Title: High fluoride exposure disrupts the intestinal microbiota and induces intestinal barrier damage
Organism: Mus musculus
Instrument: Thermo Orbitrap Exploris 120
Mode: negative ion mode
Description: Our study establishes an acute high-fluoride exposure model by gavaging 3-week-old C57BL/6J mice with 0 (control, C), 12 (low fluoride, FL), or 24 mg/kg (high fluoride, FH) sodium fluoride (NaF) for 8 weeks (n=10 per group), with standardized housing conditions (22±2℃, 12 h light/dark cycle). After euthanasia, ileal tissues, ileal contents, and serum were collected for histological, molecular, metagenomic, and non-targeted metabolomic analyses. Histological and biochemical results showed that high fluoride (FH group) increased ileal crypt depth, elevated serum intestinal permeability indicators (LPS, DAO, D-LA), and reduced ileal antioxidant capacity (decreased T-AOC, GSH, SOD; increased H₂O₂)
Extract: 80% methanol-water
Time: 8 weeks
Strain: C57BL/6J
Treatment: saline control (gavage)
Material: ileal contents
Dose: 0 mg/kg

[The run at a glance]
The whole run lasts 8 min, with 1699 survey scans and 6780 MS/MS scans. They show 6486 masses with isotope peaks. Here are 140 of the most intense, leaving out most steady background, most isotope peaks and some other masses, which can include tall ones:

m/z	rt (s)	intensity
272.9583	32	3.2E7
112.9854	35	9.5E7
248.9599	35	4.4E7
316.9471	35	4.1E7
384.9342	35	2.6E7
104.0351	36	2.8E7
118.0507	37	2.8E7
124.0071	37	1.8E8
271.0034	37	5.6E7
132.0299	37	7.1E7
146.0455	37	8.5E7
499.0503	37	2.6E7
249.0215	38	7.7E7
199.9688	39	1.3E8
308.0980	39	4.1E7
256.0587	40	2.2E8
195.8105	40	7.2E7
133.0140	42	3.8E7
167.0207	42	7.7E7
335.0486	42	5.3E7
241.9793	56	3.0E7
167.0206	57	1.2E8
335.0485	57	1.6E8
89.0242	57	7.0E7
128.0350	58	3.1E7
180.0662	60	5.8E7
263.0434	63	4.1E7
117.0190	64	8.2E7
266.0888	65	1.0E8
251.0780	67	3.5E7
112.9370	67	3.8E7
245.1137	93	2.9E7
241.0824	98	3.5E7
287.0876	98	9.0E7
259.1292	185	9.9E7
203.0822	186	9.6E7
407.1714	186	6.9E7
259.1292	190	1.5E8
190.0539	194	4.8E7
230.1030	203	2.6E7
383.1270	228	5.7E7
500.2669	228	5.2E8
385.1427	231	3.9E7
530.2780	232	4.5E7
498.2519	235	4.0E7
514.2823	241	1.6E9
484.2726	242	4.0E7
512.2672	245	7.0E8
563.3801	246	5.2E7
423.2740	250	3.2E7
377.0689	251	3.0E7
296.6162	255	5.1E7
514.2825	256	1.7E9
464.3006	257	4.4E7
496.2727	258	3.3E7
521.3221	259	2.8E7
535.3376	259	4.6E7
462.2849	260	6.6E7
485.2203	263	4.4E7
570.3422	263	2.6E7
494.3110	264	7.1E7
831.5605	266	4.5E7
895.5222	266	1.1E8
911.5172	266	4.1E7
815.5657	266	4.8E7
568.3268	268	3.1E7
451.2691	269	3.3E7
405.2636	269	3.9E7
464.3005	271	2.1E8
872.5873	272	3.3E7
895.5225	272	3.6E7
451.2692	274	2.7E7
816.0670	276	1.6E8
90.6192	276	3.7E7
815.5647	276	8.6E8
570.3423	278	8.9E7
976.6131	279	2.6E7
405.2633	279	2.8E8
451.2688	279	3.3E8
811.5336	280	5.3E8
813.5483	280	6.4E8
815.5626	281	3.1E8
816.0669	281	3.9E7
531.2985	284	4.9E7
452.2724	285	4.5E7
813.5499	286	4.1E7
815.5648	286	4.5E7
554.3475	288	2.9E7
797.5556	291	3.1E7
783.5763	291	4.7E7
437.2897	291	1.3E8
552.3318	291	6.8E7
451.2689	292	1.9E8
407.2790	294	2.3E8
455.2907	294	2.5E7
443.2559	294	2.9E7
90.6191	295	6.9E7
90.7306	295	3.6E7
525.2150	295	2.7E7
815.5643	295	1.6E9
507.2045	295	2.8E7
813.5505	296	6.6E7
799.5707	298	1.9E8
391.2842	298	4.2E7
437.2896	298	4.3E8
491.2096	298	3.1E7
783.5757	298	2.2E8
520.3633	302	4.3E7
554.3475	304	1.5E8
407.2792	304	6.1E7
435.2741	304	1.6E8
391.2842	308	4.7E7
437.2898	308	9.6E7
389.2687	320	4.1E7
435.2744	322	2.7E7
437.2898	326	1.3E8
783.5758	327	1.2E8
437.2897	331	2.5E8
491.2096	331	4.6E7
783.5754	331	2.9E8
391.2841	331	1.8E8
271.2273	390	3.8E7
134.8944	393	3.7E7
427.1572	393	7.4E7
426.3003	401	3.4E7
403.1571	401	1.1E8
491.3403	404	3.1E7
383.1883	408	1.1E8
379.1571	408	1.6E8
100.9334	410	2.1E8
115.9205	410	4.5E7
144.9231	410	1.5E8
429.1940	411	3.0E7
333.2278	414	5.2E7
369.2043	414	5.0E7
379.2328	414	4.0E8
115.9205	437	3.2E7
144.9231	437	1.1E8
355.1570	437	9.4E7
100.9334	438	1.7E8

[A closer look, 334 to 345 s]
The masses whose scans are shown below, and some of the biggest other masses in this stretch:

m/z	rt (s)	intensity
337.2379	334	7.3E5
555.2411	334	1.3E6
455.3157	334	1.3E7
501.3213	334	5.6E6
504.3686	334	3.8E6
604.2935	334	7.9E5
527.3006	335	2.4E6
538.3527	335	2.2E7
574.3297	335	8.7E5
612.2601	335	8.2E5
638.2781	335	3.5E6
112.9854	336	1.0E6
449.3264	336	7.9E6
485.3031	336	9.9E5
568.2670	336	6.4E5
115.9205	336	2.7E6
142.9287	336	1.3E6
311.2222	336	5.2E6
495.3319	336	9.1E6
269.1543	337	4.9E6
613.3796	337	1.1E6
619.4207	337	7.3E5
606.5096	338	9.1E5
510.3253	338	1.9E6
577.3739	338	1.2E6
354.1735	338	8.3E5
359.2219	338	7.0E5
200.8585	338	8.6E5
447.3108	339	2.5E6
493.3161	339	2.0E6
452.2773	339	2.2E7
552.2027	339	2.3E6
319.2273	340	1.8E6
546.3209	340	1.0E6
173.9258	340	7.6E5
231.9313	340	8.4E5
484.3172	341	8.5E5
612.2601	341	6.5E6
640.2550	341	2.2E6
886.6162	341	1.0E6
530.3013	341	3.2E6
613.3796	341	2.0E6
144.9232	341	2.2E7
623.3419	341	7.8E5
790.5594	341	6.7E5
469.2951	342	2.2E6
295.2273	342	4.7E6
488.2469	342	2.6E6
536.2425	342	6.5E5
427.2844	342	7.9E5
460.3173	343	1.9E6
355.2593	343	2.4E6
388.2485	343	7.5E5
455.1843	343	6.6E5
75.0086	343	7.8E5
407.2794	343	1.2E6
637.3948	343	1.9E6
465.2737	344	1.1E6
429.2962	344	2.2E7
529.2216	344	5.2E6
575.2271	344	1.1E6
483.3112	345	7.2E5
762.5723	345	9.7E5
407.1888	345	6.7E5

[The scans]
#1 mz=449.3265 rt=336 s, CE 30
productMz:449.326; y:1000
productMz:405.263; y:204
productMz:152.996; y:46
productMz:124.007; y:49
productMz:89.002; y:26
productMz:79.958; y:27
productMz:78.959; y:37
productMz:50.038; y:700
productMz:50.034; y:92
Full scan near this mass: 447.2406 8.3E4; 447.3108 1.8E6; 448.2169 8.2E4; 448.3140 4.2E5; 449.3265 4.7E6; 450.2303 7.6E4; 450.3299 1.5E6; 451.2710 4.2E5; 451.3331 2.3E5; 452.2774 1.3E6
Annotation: The ion is C27H45O5-. This ion alone may not settle the call.

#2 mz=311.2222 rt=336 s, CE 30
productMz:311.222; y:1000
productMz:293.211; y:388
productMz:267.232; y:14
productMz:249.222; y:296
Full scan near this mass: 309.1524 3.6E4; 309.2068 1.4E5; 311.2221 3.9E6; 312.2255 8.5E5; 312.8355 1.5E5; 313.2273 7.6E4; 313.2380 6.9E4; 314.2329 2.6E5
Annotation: Tentatively the lipid FA 18:2;O2 (C18H32O4, [M-H]-).
Assigned peaks:
311.222: C18H31O4- precursor
293.211: C18H29O3- (loss of H2O)
249.222: C17H29O- (loss of CH2O3)

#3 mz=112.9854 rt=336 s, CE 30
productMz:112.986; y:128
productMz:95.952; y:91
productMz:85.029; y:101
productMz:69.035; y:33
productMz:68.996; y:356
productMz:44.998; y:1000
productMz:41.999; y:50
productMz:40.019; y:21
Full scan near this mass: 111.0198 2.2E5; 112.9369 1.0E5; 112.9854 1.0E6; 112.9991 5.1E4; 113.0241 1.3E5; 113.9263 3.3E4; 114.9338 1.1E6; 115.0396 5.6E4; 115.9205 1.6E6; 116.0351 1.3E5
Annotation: The ion is C2F3O2-. Some main peaks are unassigned, so the spectrum may be mixed.

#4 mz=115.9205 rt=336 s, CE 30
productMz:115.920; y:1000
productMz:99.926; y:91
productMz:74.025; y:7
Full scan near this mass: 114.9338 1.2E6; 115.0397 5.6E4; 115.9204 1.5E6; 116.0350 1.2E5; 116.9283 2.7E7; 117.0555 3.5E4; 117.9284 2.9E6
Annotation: Likely inorganic or metal-containing ion. A better scan would help confirm this.

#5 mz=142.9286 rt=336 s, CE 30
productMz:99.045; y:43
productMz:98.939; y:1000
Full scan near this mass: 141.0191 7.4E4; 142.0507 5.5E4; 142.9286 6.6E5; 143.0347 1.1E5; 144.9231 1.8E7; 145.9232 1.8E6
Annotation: Likely inorganic or metal-containing ion.

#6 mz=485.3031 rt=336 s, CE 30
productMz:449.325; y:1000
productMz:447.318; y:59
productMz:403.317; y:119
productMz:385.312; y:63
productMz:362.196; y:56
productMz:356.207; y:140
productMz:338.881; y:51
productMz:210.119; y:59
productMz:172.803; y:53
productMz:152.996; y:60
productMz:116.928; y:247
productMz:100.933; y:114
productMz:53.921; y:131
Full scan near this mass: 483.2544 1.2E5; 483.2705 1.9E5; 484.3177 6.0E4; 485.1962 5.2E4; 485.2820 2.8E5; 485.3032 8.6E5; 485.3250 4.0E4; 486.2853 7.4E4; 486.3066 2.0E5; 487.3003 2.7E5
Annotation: Appears at about the same time as scan 1, and together they fit one molecule, C27H46O5, as [M-H]- there and [M+Cl]- here. From this scan alone: Candidate ion formulas, none certain: C27H46ClO5-, score 0.32.

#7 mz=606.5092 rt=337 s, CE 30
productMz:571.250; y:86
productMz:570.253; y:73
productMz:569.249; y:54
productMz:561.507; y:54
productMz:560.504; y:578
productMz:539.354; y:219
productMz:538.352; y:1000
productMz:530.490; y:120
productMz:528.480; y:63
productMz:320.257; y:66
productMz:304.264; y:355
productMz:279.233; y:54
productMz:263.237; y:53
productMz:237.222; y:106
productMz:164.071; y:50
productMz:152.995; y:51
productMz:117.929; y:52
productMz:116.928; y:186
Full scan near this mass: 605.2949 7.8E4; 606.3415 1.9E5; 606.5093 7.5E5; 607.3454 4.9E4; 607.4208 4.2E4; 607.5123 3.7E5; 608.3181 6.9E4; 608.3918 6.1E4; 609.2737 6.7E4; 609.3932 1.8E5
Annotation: Tentative composition C37H68NO5-. Some main peaks are unassigned, so the spectrum may be mixed.

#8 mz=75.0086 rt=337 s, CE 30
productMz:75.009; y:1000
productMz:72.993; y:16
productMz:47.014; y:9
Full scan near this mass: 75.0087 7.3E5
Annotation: The ion is C2H3O3-. A better scan would help confirm this.

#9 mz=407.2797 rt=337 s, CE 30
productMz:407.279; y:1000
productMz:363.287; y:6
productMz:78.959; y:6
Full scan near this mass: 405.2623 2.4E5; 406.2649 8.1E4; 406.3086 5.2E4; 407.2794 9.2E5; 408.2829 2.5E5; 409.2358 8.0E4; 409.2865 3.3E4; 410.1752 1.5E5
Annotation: Tentative composition C24H39O5-. A better scan would help confirm this.

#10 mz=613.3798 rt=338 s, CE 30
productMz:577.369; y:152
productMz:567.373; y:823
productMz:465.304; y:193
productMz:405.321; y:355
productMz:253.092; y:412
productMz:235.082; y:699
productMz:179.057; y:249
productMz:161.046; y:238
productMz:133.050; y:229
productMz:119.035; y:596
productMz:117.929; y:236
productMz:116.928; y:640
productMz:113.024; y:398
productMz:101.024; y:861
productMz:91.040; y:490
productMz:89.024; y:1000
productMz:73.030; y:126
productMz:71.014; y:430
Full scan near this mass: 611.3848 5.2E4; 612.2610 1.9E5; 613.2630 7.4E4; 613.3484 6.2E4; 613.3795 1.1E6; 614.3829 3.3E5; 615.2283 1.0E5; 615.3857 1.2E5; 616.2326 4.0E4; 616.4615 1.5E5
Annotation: Tentative composition C29H57O13-.
Assigned peaks:
567.373: C28H55O11- (loss of CH2O2)
405.321: C22H45O6-
253.092: C9H17O8-
235.082: C9H15O7-
179.057: C6H11O6-
161.046: C6H9O5-
133.050: C5H9O4-
119.035: C4H7O4-
113.024: C5H5O3-
101.024: C4H5O3-
91.040: C3H7O3-
89.024: C3H5O3-
73.030: C3H5O2-
71.014: C3H3O2-

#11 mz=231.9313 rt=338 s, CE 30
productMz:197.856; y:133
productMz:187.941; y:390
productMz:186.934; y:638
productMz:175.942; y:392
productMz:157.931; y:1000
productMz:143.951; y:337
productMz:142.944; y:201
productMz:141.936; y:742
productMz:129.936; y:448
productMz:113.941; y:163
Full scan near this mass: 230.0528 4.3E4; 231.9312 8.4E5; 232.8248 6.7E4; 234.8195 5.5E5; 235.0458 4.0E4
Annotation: Likely inorganic or metal-containing ion.

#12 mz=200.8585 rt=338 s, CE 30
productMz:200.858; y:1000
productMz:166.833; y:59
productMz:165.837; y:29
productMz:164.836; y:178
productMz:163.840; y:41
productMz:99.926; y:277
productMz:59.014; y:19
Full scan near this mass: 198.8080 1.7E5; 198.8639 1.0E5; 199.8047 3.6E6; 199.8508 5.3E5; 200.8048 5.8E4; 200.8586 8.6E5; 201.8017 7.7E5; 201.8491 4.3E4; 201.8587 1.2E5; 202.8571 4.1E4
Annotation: Likely inorganic or metal-containing ion.

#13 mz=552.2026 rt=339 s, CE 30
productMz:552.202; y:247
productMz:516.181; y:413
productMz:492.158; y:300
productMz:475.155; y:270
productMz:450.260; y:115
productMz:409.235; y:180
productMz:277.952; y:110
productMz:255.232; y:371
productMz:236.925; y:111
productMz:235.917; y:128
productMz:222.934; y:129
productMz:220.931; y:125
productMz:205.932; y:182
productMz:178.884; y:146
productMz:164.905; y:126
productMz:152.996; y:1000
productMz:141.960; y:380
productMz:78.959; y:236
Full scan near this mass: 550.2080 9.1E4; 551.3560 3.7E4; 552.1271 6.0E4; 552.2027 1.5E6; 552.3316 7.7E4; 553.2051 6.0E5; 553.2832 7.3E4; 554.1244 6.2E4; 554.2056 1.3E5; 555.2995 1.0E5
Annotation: Losses from the precursor: 2 H2O to 516.181. Candidate ion formulas, none certain: C23H39NO10PS-, score 0.08.

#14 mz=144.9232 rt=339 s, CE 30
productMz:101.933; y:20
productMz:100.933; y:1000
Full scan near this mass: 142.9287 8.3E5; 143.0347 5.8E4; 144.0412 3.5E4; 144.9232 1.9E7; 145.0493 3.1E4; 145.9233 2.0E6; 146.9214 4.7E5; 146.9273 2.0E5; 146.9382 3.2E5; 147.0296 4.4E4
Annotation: Likely inorganic or metal-containing ion. A better scan would help confirm this.

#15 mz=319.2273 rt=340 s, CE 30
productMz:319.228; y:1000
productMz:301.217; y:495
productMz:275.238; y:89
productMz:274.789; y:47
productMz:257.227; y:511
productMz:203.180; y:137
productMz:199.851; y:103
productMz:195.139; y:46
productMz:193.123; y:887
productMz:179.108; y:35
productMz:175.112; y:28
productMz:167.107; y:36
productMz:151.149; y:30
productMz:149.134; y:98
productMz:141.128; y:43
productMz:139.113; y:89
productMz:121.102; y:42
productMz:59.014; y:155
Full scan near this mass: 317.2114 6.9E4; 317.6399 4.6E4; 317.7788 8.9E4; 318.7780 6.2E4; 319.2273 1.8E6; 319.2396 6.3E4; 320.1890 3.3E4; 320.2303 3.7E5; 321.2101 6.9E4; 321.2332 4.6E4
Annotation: Tentatively the lipid FA 20:4;O (C20H32O3, [M-H]-).
Assigned peaks:
319.228: C20H31O3- precursor
301.217: C20H29O2- (loss of H2O)
275.238: C19H31O- (loss of CO2)
257.227: C19H29- (loss of CH2O3)
203.180: C15H23-
195.139: C12H19O2-
193.123: C12H17O2-
167.107: C10H15O2-
149.134: C11H17-
141.128: C9H17O-
139.113: C9H15O-
121.102: C9H13-
59.014: C2H3O2-

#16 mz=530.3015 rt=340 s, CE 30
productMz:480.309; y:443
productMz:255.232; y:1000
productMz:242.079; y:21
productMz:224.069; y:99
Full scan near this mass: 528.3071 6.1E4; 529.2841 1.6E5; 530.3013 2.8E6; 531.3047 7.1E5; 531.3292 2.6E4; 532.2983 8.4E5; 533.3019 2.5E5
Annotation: Likely the lipid LPC 16:0 (C24H50NO7P, [M+Cl]-).
Assigned peaks:
255.232: C16H31O2-

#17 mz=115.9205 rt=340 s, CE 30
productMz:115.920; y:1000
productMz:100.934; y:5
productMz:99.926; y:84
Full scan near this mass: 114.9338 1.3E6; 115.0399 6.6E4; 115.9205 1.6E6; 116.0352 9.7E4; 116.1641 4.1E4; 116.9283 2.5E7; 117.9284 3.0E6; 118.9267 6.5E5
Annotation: Likely inorganic or metal-containing ion.

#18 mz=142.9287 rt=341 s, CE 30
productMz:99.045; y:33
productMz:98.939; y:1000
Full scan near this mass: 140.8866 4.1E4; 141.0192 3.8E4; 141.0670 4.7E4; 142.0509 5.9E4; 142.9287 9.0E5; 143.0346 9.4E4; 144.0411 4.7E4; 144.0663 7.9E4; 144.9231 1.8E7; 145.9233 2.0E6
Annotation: Likely inorganic or metal-containing ion.

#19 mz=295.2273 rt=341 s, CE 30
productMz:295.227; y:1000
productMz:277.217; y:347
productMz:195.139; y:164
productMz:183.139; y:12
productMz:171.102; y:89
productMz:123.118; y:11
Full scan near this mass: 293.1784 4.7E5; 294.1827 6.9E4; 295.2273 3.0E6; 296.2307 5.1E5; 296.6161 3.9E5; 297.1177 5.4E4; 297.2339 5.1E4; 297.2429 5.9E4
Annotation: The ion is C18H31O3-. Class: Fatty Acyls. May be an in-source fragment.
Assigned peaks:
295.227: C18H31O3- precursor
277.217: C18H29O2- (loss of H2O)
195.139: C12H19O2-
171.102: C9H15O3-

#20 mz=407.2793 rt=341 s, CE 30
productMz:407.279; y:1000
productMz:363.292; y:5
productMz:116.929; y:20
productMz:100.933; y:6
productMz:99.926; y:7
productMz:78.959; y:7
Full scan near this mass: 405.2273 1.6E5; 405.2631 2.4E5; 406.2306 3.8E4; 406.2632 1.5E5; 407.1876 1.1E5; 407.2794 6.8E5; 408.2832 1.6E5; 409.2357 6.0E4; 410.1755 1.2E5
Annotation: Tentative composition C24H39O5-.

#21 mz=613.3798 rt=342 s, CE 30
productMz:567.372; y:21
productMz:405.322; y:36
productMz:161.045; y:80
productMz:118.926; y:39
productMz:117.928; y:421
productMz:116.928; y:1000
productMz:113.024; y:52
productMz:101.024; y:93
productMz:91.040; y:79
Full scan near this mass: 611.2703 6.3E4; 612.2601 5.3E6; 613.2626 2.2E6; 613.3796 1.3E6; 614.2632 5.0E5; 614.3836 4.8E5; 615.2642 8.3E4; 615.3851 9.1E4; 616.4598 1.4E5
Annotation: No annotation. The spectrum may be mixed.

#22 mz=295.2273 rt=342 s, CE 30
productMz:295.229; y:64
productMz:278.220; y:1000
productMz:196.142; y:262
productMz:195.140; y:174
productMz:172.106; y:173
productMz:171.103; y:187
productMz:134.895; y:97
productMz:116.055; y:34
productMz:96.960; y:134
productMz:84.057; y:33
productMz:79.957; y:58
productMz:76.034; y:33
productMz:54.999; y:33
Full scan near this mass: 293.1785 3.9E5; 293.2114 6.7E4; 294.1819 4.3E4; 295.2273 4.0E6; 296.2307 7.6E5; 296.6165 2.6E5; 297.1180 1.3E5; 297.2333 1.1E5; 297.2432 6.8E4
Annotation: The ion is C18H31O3-. May be an in-source fragment. Some main peaks are unassigned, so the spectrum may be mixed.

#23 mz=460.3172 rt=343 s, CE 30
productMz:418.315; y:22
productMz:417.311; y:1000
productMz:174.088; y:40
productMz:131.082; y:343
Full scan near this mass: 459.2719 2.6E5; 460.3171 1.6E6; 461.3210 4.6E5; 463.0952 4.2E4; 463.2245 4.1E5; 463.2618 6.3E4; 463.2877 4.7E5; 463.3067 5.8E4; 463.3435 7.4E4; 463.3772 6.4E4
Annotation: Likely formula C26H43N3O4 ([M-H]-, ion C26H42N3O4-). Class: Carboxylic acids and derivatives.
Assigned peaks:
417.311: C25H41N2O3- (loss of HNCO)
174.088: C6H12N3O3-
131.082: C5H11N2O2-

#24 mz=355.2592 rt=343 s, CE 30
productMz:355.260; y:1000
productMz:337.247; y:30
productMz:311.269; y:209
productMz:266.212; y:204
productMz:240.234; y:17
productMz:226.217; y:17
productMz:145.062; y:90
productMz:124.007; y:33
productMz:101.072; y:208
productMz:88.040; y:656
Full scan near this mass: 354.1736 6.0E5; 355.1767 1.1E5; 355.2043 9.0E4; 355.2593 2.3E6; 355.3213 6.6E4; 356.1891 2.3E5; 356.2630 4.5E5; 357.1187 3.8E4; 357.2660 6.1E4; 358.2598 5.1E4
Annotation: The ion is C19H35N2O4-. Class: Carboxylic acids and derivatives.
Assigned peaks:
355.260: C19H35N2O4- precursor
311.269: C18H35N2O2- (loss of CO2)
266.212: C16H28NO2- (loss of C3H7NO2)
145.062: C5H9N2O3-
101.072: C4H9N2O-
88.040: C3H6NO2-

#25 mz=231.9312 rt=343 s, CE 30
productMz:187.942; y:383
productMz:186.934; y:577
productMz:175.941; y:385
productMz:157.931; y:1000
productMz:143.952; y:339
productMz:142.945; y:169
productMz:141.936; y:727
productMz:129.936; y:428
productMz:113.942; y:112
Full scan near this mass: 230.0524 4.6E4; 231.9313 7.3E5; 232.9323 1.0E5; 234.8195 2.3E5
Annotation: Likely inorganic or metal-containing ion.

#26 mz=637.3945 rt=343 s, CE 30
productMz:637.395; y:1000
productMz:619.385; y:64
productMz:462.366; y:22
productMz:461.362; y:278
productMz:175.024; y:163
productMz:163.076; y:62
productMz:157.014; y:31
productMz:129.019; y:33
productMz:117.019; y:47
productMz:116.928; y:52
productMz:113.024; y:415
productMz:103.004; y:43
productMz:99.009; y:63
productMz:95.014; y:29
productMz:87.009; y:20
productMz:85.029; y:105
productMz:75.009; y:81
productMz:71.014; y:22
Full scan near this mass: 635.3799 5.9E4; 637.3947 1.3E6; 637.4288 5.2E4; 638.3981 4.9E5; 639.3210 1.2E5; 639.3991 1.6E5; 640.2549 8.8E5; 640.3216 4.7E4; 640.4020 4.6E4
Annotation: The ion is C35H57O10-.
Assigned peaks:
637.395: C35H57O10- precursor
619.385: C35H55O9- (loss of H2O)
461.362: C29H49O4-
175.024: C6H7O6-
163.076: C10H11O2-
157.014: C6H5O5-
129.019: C5H5O4-
117.019: C4H5O4-
113.024: C5H5O3-
103.004: C3H3O4-
99.009: C4H3O3-
95.014: C5H3O2-
87.009: C3H3O3-
85.029: C4H5O2-
75.009: C2H3O3-
71.014: C3H3O2-

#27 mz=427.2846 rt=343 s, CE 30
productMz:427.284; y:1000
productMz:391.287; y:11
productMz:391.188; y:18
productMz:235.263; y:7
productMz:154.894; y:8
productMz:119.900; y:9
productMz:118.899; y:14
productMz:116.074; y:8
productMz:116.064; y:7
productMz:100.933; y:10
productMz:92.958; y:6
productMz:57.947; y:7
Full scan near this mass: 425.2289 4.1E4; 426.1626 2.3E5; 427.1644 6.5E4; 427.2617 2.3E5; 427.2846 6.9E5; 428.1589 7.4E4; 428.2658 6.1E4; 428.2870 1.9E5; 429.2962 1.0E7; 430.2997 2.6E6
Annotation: Tentative composition C27H39O4-.

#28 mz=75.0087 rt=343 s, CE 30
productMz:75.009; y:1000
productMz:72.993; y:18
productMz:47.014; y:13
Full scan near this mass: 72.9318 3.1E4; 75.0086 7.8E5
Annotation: The ion is C2H3O3-. A better scan would help confirm this.

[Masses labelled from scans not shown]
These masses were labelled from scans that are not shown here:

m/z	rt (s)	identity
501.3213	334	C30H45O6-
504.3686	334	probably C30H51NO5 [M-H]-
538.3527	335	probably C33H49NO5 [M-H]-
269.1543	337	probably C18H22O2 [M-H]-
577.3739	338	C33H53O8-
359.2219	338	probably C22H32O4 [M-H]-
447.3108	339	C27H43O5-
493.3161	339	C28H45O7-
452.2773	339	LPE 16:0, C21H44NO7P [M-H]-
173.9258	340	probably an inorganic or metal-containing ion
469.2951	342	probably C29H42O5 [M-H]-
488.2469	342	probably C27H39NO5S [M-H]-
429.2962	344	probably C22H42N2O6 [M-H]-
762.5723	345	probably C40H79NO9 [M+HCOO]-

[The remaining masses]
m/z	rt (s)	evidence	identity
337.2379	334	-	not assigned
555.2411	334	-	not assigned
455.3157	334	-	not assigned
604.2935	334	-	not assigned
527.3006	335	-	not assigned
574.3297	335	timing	probably [M+Cl]- of the molecule that gives 538.3527 (C33H49NO5)
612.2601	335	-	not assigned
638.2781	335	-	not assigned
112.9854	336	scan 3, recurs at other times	probably C2F3O2- (the spectrum may be mixed) (perhaps background, or a peak's tail)
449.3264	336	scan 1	probably C27H45O5-, which with 495.3319 and 485.3031 fits [M-H]- of C27H46O5
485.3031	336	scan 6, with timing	probably [M+Cl]- of the molecule that gives 449.3264 (C27H46O5)
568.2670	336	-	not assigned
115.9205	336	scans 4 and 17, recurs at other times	probably an inorganic or metal-containing ion (perhaps background, or a peak's tail)
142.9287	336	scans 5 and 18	probably an inorganic or metal-containing ion
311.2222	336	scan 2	tentatively FA 18:2;O2, C18H32O4 [M-H]-
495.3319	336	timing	probably [M+HCOO]- of the molecule that gives 449.3264 (C27H46O5)
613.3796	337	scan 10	tentatively C29H57O13-
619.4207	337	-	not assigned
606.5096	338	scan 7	tentatively C37H68NO5- (the spectrum may be mixed)
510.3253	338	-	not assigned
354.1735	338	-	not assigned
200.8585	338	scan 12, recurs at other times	probably an inorganic or metal-containing ion (perhaps background, or a peak's tail)
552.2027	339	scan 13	not assigned
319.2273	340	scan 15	tentatively FA 20:4;O, C20H32O3 [M-H]-
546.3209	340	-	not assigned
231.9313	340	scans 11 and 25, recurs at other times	probably an inorganic or metal-containing ion (perhaps background, or a peak's tail)
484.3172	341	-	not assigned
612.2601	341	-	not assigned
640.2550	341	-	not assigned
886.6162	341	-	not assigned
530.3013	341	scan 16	likely LPC 16:0, C24H50NO7P [M+Cl]-
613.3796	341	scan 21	not assigned
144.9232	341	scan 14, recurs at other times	probably an inorganic or metal-containing ion (perhaps background, or a peak's tail)
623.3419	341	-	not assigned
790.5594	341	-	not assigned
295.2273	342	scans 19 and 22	C18H31O3-
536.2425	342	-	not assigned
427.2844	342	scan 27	tentatively C27H39O4-
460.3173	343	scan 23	probably C26H43N3O4 [M-H]-
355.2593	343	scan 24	C19H35N2O4-
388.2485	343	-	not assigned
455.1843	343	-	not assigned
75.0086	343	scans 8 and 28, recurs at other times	probably C2H3O3- (perhaps background, or a peak's tail)
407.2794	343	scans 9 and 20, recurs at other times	tentatively C24H39O5- (perhaps background, or a peak's tail)
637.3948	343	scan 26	C35H57O10-
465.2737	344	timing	probably [M+Cl]- of the molecule that gives 429.2962 (C22H42N2O6)
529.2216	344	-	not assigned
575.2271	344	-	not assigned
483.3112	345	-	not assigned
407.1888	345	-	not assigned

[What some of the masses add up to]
- At 335 s, 2 masses probably come from one molecule, C33H49NO5: 538.3527 [M-H]- and 574.3297 [M+Cl]-.
- At 336 s, 3 masses probably come from one molecule, C27H46O5: 449.3264 [M-H]-, 495.3319 [M+HCOO]- and 485.3031 [M+Cl]-.
- At 344 s, 2 masses probably come from one molecule, C22H42N2O6: 429.2962 [M-H]- and 465.2737 [M+Cl]-.